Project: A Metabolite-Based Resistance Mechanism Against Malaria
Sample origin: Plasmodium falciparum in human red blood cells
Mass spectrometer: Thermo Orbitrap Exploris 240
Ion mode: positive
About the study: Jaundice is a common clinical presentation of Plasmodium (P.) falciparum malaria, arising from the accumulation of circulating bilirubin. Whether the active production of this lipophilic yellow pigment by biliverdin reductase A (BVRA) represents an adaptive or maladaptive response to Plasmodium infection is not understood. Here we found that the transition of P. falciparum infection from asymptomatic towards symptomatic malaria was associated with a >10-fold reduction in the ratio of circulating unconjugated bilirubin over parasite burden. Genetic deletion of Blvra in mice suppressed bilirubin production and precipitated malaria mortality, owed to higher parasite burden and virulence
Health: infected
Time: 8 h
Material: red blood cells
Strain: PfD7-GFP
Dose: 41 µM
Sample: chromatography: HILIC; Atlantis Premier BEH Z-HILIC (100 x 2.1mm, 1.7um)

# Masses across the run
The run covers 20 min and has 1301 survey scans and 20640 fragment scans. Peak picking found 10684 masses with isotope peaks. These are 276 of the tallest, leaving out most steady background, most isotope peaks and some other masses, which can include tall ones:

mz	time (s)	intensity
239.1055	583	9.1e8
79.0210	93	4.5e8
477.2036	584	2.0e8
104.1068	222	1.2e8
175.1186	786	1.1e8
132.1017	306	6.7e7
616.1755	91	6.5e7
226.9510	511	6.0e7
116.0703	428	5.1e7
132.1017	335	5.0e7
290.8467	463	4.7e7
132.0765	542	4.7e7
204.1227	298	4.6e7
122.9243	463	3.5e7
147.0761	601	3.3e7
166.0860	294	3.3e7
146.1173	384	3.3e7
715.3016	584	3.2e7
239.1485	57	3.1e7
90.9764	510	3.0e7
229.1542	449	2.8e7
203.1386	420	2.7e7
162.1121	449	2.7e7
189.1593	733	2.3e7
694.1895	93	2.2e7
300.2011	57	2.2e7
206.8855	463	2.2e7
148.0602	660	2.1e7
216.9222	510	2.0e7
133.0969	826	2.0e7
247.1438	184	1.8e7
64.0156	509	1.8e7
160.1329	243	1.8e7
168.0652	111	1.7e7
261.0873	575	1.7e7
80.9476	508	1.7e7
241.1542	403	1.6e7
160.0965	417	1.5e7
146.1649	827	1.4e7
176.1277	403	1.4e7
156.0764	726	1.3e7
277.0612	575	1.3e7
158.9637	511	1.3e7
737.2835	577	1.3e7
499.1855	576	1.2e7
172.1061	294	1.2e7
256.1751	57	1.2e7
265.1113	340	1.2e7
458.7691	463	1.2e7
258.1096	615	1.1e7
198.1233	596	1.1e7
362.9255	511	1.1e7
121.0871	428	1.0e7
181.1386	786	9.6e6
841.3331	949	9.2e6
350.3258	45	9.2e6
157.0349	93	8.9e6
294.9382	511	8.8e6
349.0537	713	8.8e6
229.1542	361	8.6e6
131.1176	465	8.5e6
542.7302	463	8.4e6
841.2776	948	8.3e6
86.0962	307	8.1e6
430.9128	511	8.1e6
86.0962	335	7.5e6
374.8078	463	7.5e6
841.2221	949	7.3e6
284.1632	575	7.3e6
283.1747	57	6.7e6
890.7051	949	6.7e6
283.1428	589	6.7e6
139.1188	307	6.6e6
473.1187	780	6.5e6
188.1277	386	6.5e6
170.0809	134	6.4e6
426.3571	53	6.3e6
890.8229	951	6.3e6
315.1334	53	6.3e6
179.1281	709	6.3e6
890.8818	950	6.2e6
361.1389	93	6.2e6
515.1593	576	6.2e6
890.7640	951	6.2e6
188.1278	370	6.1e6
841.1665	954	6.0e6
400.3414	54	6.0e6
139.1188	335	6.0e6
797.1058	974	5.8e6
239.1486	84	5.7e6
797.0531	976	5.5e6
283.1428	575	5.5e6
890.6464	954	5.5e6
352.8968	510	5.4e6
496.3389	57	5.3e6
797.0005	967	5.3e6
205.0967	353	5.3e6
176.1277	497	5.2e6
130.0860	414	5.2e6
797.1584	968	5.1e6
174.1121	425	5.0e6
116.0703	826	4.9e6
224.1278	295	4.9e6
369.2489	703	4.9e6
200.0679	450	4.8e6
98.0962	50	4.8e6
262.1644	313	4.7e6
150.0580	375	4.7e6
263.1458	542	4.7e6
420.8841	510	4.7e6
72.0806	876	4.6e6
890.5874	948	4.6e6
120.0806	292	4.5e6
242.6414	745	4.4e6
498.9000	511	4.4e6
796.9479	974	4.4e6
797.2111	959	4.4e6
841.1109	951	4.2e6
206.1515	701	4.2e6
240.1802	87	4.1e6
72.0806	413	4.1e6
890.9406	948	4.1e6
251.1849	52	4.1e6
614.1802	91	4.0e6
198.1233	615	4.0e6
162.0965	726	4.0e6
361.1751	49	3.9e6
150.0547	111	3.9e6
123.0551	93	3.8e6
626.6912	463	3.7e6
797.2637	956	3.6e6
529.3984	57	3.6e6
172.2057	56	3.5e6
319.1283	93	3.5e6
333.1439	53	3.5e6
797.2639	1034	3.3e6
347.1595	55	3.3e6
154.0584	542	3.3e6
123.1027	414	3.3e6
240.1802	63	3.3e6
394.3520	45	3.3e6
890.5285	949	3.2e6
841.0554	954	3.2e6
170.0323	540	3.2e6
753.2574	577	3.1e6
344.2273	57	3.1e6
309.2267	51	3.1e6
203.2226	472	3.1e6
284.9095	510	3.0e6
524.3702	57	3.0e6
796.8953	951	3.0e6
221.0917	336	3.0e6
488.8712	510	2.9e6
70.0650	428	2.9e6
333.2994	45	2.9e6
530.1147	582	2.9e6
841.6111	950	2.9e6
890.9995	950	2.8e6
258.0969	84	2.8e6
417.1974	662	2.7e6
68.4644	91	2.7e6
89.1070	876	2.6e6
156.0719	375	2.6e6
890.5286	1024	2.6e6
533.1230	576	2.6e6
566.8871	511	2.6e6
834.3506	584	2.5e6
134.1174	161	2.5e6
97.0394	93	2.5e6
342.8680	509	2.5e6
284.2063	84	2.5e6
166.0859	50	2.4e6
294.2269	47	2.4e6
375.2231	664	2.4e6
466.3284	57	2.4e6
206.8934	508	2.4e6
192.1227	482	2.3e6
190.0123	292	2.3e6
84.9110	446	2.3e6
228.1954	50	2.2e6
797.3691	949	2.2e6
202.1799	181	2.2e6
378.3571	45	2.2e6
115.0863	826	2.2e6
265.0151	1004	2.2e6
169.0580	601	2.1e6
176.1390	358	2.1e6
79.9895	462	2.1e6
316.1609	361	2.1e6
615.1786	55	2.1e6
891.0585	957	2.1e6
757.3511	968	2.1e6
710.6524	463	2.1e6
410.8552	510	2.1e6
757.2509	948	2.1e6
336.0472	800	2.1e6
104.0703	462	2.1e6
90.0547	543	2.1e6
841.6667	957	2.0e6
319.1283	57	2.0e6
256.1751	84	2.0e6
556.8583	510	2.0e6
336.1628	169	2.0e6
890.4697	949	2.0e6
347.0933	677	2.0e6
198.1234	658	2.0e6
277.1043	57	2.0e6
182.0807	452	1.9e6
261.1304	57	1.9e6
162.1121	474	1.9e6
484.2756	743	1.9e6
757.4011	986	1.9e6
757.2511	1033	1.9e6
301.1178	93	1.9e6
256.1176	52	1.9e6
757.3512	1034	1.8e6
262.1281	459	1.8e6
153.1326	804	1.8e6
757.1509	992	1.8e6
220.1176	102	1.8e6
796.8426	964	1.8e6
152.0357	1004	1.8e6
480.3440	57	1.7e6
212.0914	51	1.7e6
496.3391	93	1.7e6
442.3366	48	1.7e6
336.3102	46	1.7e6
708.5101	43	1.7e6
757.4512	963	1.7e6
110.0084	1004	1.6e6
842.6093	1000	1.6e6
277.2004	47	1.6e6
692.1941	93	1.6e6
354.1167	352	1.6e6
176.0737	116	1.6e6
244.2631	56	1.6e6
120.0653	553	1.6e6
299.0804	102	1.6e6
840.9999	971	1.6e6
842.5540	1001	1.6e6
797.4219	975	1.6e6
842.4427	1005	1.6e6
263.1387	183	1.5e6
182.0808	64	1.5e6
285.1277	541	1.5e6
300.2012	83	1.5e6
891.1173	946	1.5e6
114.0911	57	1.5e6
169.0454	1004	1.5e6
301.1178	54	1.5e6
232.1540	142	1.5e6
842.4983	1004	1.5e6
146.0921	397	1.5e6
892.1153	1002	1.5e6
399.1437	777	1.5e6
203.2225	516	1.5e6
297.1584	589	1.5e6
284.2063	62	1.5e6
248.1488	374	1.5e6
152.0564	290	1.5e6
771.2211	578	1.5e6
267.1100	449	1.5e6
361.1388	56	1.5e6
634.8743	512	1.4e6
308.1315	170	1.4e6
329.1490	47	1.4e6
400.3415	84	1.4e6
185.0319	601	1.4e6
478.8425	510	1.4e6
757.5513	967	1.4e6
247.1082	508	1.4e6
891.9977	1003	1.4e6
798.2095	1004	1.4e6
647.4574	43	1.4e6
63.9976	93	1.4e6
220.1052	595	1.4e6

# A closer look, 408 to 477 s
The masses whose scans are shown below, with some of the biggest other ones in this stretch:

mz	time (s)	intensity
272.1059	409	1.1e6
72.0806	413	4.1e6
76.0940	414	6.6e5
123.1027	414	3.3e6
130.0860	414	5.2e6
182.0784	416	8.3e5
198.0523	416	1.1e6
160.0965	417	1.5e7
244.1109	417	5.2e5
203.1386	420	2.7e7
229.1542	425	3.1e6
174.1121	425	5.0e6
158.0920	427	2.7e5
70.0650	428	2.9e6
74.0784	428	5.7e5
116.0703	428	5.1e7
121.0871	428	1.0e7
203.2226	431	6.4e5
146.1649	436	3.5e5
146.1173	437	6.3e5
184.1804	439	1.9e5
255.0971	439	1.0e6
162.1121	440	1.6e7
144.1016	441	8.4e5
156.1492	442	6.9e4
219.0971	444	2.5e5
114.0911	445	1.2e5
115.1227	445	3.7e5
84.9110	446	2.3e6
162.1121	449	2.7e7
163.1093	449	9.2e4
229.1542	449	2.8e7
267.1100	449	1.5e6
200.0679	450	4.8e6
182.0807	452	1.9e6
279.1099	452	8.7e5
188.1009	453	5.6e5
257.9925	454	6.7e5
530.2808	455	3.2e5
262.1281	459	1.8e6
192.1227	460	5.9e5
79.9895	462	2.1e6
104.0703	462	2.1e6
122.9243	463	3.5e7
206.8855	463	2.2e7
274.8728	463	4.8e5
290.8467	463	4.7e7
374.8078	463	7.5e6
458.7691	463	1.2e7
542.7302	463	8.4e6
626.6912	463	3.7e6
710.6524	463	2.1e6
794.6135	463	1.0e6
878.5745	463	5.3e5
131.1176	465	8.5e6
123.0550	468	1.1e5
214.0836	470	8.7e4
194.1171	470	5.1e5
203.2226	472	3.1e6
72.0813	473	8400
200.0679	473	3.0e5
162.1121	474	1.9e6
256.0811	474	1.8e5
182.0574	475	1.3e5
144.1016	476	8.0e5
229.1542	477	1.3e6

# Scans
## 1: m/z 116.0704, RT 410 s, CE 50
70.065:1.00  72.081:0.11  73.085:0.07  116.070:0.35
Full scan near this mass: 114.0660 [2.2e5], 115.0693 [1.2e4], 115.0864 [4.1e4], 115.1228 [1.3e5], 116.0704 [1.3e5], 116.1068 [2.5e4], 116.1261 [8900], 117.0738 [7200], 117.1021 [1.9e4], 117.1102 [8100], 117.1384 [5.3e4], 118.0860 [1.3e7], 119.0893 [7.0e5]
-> [M+H]+ of C5H9NO2: Proline, O=C(O)C1CCCN1.
Chance of each structure for C5H9NO2 [M+H]+:
  Proline, O=C(O)C1CCCN1: 96%
  not listed: 4%
Fragment ions:
  116.070 C5H10NO2+ precursor
  72.081 C4H10N+
  70.065 C4H8N+ pyrrolinium (proline/pyrrolidine immonium)

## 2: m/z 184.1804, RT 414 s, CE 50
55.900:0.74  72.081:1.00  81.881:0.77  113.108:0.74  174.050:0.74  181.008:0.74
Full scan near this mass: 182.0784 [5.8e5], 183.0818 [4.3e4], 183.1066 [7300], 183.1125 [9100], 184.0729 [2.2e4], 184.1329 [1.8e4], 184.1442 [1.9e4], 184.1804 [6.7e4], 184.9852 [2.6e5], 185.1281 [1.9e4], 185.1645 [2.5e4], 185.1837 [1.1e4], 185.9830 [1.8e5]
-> Composition C10H22N3+; not identified further. This scan alone may not settle the call. Much of the strong signal is not assigned to this ion.

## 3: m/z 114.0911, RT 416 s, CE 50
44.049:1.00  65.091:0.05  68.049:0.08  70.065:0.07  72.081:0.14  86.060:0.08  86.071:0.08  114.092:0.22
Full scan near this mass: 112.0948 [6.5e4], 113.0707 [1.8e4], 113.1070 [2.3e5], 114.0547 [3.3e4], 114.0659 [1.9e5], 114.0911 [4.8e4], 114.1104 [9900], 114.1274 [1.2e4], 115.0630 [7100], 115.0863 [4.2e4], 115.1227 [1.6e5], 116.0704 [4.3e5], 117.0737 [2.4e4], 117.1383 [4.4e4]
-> Composition C6H12NO+; not identified further.
Fragment ions:
  114.092 C6H12NO+ precursor
  86.060 C4H8NO+
  72.081 C4H10N+
  70.065 C4H8N+
  68.049 C4H6N+
  44.049 C2H6N+

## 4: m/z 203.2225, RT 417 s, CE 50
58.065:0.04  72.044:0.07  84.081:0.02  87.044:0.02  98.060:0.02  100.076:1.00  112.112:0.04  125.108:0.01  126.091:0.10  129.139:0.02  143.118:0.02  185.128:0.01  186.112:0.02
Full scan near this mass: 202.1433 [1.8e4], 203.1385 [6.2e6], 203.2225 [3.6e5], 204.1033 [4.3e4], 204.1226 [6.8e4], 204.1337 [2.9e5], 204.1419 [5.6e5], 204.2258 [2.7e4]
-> Ion formula probably C10H27N4+. The spectrum may be mixed.

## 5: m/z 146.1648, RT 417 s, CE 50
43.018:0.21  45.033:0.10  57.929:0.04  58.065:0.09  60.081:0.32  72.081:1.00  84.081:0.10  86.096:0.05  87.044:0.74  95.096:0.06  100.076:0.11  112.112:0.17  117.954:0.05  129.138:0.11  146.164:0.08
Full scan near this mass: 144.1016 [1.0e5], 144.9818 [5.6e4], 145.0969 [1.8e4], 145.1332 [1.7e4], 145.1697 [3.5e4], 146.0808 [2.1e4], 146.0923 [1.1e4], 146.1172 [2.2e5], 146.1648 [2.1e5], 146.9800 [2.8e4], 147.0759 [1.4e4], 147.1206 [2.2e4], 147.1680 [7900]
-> [M+H]+ of C7H19N3: spermidine, NCCCCNCCCN.
Chance of each structure for C7H19N3 [M+H]+:
  spermidine, NCCCCNCCCN: 91%
  not listed: 9%
Fragment ions:
  146.164 C7H20N3+ precursor
  129.138 C7H17N2+
  86.096 C5H12N+
  72.081 C4H10N+
  60.081 C3H10N+
  58.065 C3H8N+

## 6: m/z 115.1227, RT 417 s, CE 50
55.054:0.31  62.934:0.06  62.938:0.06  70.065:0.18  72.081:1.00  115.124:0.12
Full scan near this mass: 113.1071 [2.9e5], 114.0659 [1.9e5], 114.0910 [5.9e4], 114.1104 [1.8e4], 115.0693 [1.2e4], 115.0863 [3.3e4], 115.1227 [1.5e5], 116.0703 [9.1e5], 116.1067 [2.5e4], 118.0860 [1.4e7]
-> Likely formula C6H14N2 ([M+H]+, ion C6H15N2+).
Chance of each structure for C6H14N2 [M+H]+:
  2,4,5-trimethylimidazolidine, CC1NC(C)C(C)N1: 5%
  2-methyl-1,3-diazepane, CC1NCCCCN1: 4%
  N'-ethenylbutane-1,4-diamine, C=CNCCCCN: 4%
  2-(aziridin-1-yl)-2-methylpropan-1-amine, CC(C)(CN)N1CC1: 3%
  not listed: 84%
Fragment ions:
  115.124 C6H15N2+ precursor
  72.081 C4H10N+
  70.065 C4H8N+
  55.054 C4H7+

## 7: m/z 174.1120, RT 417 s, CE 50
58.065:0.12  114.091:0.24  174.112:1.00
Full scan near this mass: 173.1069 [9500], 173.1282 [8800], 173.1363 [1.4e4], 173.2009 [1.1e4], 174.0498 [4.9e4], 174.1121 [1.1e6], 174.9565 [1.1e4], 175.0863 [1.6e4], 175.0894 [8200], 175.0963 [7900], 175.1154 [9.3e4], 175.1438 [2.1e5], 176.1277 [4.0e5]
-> Composition C8H16NO3+; not identified further.
Chance of each structure for C8H16NO3 [M]+:
  (4,4-dimethylmorpholin-4-ium-2-yl) acetate, CC(=O)OC1C[N+](C)(C)CCO1: 15%
  COC(=O)C1CC(O)C[N+]1(C)C (in silico): 3%
  not listed: 82%
Fragment ions:
  174.112 C8H16NO3+ precursor
  114.091 C6H12NO+
  58.065 C3H8N+

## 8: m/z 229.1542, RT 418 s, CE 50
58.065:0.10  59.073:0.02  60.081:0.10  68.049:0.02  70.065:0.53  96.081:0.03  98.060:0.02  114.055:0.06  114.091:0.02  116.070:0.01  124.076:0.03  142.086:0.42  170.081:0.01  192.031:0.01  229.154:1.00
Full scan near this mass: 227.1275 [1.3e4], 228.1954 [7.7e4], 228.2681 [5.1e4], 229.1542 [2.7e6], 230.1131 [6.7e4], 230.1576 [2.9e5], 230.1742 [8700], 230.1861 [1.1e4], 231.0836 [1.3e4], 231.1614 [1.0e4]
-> Tentatively Tmap, CC(C(=O)N1CCCC1C(=O)[O-])[N+](C)(C)C (C11H21N2O3, [M]+).
Chance of each structure for C11H20N2O3 [M]+:
  Tmap, CC(C(=O)N1CCCC1C(=O)[O-])[N+](C)(C)C: 70%
  not listed: 30%
Fragment ions:
  229.154 C11H21N2O3+ precursor
  142.086 C7H12NO2+
  124.076 C7H10NO+
  114.055 C5H8NO2+
  96.081 C6H10N+
  70.065 C4H8N+
  60.081 C3H10N+
  58.065 C3H8N+

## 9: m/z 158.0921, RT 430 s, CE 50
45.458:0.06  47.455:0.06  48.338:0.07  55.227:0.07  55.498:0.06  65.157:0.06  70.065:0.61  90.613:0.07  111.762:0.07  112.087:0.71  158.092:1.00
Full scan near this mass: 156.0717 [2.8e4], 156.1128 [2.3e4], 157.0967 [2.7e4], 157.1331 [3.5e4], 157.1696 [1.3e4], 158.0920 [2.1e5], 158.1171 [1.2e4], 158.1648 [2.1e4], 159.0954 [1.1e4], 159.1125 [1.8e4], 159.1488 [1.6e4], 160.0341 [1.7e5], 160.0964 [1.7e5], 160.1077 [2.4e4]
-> Likely formula C6H11N3O2 ([M+H]+, ion C6H12N3O2+). Class: Carboxylic acids and derivatives.
Fragment ions:
  158.092 C6H12N3O2+ precursor
  112.087 C5H10N3+
  70.065 C4H8N+

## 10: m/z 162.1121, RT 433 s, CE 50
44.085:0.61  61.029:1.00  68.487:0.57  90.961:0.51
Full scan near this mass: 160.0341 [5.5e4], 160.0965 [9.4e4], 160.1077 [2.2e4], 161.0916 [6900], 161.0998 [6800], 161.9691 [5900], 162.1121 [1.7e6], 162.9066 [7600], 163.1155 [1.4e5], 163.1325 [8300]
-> Composition C7H16NO3+; not identified further. This scan alone may not settle the call. Much of the strong signal is not assigned to this ion.

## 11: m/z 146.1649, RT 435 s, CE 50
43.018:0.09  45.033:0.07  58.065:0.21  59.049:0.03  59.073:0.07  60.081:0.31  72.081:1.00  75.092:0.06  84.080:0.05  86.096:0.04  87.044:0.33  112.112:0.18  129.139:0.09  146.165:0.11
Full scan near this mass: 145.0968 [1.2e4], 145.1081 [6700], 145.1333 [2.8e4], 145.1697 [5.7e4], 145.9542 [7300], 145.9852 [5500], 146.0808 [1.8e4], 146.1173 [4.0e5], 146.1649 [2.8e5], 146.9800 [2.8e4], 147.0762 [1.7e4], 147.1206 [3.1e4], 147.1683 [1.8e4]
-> [M+H]+ of C7H19N3, probably spermidine, NCCCCNCCCN. The spectrum may be mixed.
Chance of each structure for C7H19N3 [M+H]+:
  spermidine, NCCCCNCCCN: 88%
  not listed: 12%
Fragment ions:
  146.165 C7H20N3+ precursor
  129.139 C7H17N2+
  75.092 C3H11N2+
  72.081 C4H10N+
  60.081 C3H10N+
  58.065 C3H8N+

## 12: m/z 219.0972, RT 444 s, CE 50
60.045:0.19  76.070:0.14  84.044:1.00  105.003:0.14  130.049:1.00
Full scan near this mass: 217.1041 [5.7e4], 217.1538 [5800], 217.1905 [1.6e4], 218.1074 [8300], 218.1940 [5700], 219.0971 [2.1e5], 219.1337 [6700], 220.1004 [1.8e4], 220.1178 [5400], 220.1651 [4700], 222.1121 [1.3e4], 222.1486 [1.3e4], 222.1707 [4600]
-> Tentatively CC(NC(=O)CCC(N)C(=O)O)C(=O)O (C8H14N2O5, [M+H]+).
Chance of each structure for C8H14N2O5 [M+H]+:
  CC(NC(=O)CCC(N)C(=O)O)C(=O)O: 59%
  Alanine glutamate, CC(N)C(=O)NC(CCC(=O)O)C(=O)O: 18%
  not listed: 23%
Fragment ions:
  130.049 C5H8NO3+
  84.044 C4H6NO+
  60.045 C2H6NO+

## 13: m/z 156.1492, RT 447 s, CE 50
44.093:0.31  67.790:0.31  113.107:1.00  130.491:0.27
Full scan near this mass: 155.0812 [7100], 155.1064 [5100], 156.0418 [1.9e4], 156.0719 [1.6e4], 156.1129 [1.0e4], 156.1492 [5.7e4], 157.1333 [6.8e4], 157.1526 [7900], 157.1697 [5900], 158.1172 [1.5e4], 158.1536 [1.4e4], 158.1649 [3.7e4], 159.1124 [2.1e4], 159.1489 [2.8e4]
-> Likely formula C8H17N3 ([M+H]+, ion C8H18N3+). This scan alone may not settle the call.
Fragment ions:
  113.107 C6H13N2+

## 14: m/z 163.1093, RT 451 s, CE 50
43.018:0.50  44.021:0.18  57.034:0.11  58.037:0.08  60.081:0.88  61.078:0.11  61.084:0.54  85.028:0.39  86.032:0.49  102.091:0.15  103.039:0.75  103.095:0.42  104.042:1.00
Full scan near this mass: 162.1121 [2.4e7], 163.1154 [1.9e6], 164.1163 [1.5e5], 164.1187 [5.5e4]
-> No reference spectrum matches. No confident formula. Small ions: 103.039 C4H7O3+, 102.091 C5H12NO+, 60.081 C3H10N+, 57.034 C3H5O+, 43.018 C2H3O+. The spectrum may be mixed.

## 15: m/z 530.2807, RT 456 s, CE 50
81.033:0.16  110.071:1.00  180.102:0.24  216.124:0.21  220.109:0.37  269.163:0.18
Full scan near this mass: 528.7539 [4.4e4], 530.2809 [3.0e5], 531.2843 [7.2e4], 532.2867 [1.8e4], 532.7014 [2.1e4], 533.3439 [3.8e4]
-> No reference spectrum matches. Candidate ion formulas, none certain: C23H40N5O9+ 0.21. Small ions: 110.071 C5H8N3+, 81.033 C5H5O+.

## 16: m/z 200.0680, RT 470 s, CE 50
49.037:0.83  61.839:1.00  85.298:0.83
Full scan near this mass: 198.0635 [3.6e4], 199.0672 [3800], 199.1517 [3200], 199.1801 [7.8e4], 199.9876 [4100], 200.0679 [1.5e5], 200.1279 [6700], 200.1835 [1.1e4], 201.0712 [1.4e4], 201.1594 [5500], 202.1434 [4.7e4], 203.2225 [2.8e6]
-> Composition C7H15KNO3+; not identified further. Another ion of the same compound would help confirm this. Much of the strong signal is not assigned to this ion.

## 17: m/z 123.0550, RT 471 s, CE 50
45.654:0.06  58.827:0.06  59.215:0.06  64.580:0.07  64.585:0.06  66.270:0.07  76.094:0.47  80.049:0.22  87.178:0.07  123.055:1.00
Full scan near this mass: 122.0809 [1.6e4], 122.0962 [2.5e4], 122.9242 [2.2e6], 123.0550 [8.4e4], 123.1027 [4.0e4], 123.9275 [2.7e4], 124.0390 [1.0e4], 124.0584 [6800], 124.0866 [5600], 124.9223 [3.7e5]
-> Composition C6H7N2O+; not identified further. This scan alone may not settle the call. The spectrum may be mixed.

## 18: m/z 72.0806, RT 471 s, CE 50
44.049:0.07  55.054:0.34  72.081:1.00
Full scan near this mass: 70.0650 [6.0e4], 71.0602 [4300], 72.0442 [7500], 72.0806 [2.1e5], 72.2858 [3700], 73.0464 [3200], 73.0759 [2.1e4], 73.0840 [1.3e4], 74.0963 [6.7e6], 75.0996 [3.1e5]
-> Likely formula C4H9N ([M+H]+, ion C4H10N+).
Chance of each structure:
  Pyrrolidine, C1CCNC1 as [M+H]+: 22%
  1-aminobutan-2-ol, CCC(O)CN as [M+H-H2O]+: 3%
  not listed: 75%
Fragment ions:
  72.081 C4H10N+ precursor
  55.054 C4H7+
  44.049 C2H6N+

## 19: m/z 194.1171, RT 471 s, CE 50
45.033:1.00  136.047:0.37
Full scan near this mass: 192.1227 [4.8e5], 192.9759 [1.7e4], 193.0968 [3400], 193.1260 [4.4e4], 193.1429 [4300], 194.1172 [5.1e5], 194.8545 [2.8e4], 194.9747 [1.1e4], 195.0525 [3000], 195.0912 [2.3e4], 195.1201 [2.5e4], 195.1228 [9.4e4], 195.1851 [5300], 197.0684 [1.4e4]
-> Composition C11H16NO2+; not identified further.
Fragment ions:
  45.033 C2H5O+

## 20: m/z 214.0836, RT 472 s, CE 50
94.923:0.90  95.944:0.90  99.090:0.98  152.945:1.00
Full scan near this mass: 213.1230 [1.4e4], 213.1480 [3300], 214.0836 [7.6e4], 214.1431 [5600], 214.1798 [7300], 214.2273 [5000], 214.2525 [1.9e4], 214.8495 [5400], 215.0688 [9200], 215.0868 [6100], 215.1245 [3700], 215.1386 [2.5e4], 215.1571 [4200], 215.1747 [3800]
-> Composition C8H17KNO3+; not identified further. Another ion of the same compound would help confirm this. Much of the strong signal is not assigned to this ion.

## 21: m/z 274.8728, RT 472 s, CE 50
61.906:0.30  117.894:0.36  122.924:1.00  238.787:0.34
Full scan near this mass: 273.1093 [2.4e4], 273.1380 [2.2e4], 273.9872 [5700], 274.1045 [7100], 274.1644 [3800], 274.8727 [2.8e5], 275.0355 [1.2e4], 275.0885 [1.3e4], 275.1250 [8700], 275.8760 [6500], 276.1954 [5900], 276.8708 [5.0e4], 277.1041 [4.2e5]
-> Reads as inorganic or metal-containing ion.

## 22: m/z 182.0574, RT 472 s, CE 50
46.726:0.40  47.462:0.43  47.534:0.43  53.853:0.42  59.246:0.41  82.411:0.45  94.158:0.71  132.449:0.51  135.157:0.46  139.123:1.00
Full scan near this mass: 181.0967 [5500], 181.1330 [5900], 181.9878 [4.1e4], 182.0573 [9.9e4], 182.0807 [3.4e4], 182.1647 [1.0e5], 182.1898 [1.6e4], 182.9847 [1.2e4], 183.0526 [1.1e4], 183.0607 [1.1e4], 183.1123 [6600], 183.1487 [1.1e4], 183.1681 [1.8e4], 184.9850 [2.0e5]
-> Composition C7H13KNO2+; not identified further. Another ion of the same compound would help confirm this. Much of the strong signal is not assigned to this ion. The spectrum may be mixed.

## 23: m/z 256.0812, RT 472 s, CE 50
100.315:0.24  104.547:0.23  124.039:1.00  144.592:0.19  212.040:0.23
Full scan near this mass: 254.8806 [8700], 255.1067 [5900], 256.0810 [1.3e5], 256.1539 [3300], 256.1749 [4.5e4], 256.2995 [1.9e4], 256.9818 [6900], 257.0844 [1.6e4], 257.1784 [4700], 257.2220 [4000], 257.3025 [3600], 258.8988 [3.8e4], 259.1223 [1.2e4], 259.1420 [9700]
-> [M+H]+ of C11H13NO6, probably ribosylnicotinic acid, O=C([O-])c1ccc[n+](C2OC(CO)C(O)C2O)c1. This scan alone may not settle the call.
Chance of each structure for C11H13NO6 [M+H]+:
  ribosylnicotinic acid, O=C([O-])c1ccc[n+](C2OC(CO)C(O)C2O)c1: 72%
  O=C([O-])c1ccc[n+](C2OCC(O)C(O)C2O)c1: 3%
  not listed: 25%
Fragment ions:
  124.039 C6H6NO2+

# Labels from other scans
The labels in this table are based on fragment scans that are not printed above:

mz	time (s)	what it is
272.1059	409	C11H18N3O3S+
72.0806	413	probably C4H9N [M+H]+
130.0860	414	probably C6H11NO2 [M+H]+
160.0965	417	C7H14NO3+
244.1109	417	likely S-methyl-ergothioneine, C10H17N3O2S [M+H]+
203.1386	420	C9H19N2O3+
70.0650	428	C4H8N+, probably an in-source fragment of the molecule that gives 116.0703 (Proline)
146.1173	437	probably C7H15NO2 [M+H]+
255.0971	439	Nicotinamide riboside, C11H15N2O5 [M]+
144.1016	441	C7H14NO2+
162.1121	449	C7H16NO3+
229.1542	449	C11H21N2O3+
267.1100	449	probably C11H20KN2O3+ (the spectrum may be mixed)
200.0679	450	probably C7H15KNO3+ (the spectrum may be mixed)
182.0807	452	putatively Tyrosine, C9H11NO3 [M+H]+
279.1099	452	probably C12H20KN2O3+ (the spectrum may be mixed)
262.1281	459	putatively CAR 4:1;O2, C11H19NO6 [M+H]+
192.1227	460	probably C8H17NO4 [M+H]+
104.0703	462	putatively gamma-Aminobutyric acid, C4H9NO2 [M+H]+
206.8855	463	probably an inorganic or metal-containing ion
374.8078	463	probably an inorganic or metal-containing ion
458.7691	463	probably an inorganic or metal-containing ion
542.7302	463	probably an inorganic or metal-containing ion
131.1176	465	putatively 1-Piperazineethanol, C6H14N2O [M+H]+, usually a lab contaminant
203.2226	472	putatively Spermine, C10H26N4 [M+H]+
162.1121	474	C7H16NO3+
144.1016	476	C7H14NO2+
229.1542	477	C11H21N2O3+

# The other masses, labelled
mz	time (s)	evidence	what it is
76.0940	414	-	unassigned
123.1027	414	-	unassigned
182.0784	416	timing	probably [M+Na]+ of the molecule that gives 160.0965 (C7H13NO3)
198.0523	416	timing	probably [M+K]+ of the molecule that gives 160.0965 (C7H13NO3)
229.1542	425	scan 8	tentatively Tmap, C11H21N2O3 [M]+
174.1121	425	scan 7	C8H16NO3+
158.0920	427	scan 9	probably C6H11N3O2 [M+H]+
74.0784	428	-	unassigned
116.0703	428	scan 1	Proline, C5H9NO2 [M+H]+
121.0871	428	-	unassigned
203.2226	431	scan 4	tentatively C10H27N4+ (the spectrum may be mixed)
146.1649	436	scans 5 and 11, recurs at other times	spermidine, C7H19N3 [M+H]+ (perhaps background, or a peak's tail)
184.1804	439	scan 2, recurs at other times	probably C10H22N3+ (the spectrum may be mixed) (perhaps background, or a peak's tail)
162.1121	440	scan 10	probably C7H16NO3+ (the spectrum may be mixed)
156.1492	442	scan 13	probably C8H17N3 [M+H]+
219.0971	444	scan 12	tentatively CC(NC(=O)CCC(N)C(=O)O)C(=O)O, C8H14N2O5 [M+H]+
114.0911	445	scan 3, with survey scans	probably an isotope peak of 112.0948, and not the ion that its scan alone suggests
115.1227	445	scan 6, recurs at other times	probably C6H14N2 [M+H]+ (perhaps background, or a peak's tail)
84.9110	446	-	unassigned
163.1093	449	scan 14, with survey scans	probably an isotope peak of 162.1121
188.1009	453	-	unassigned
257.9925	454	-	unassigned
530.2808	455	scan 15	unassigned
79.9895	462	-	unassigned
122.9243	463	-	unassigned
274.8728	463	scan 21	probably an inorganic or metal-containing ion
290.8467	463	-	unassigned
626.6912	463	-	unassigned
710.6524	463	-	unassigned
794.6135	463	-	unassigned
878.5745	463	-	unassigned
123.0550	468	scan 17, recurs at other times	probably C6H7N2O+ (the spectrum may be mixed) (perhaps background, or a peak's tail)
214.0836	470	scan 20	probably C8H17KNO3+ (the spectrum may be mixed)
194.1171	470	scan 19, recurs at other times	C11H16NO2+ (perhaps background, or a peak's tail)
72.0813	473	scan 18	probably C4H9N [M+H]+
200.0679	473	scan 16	probably C7H15KNO3+ (the spectrum may be mixed)
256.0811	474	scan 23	likely ribosylnicotinic acid, C11H13NO6 [M+H]+
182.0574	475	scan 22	probably C7H13KNO2+ (the spectrum may be mixed)

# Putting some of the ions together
- At 417 s, 3 masses probably come from one molecule, C7H13NO3: 160.0965 [M+H]+, 182.0784 [M+Na]+ and 198.0523 [M+K]+.
- At 428 s, 2 masses probably come from one molecule, Proline (C5H9NO2): 116.0703 [M+H]+ and 70.0650 fragment.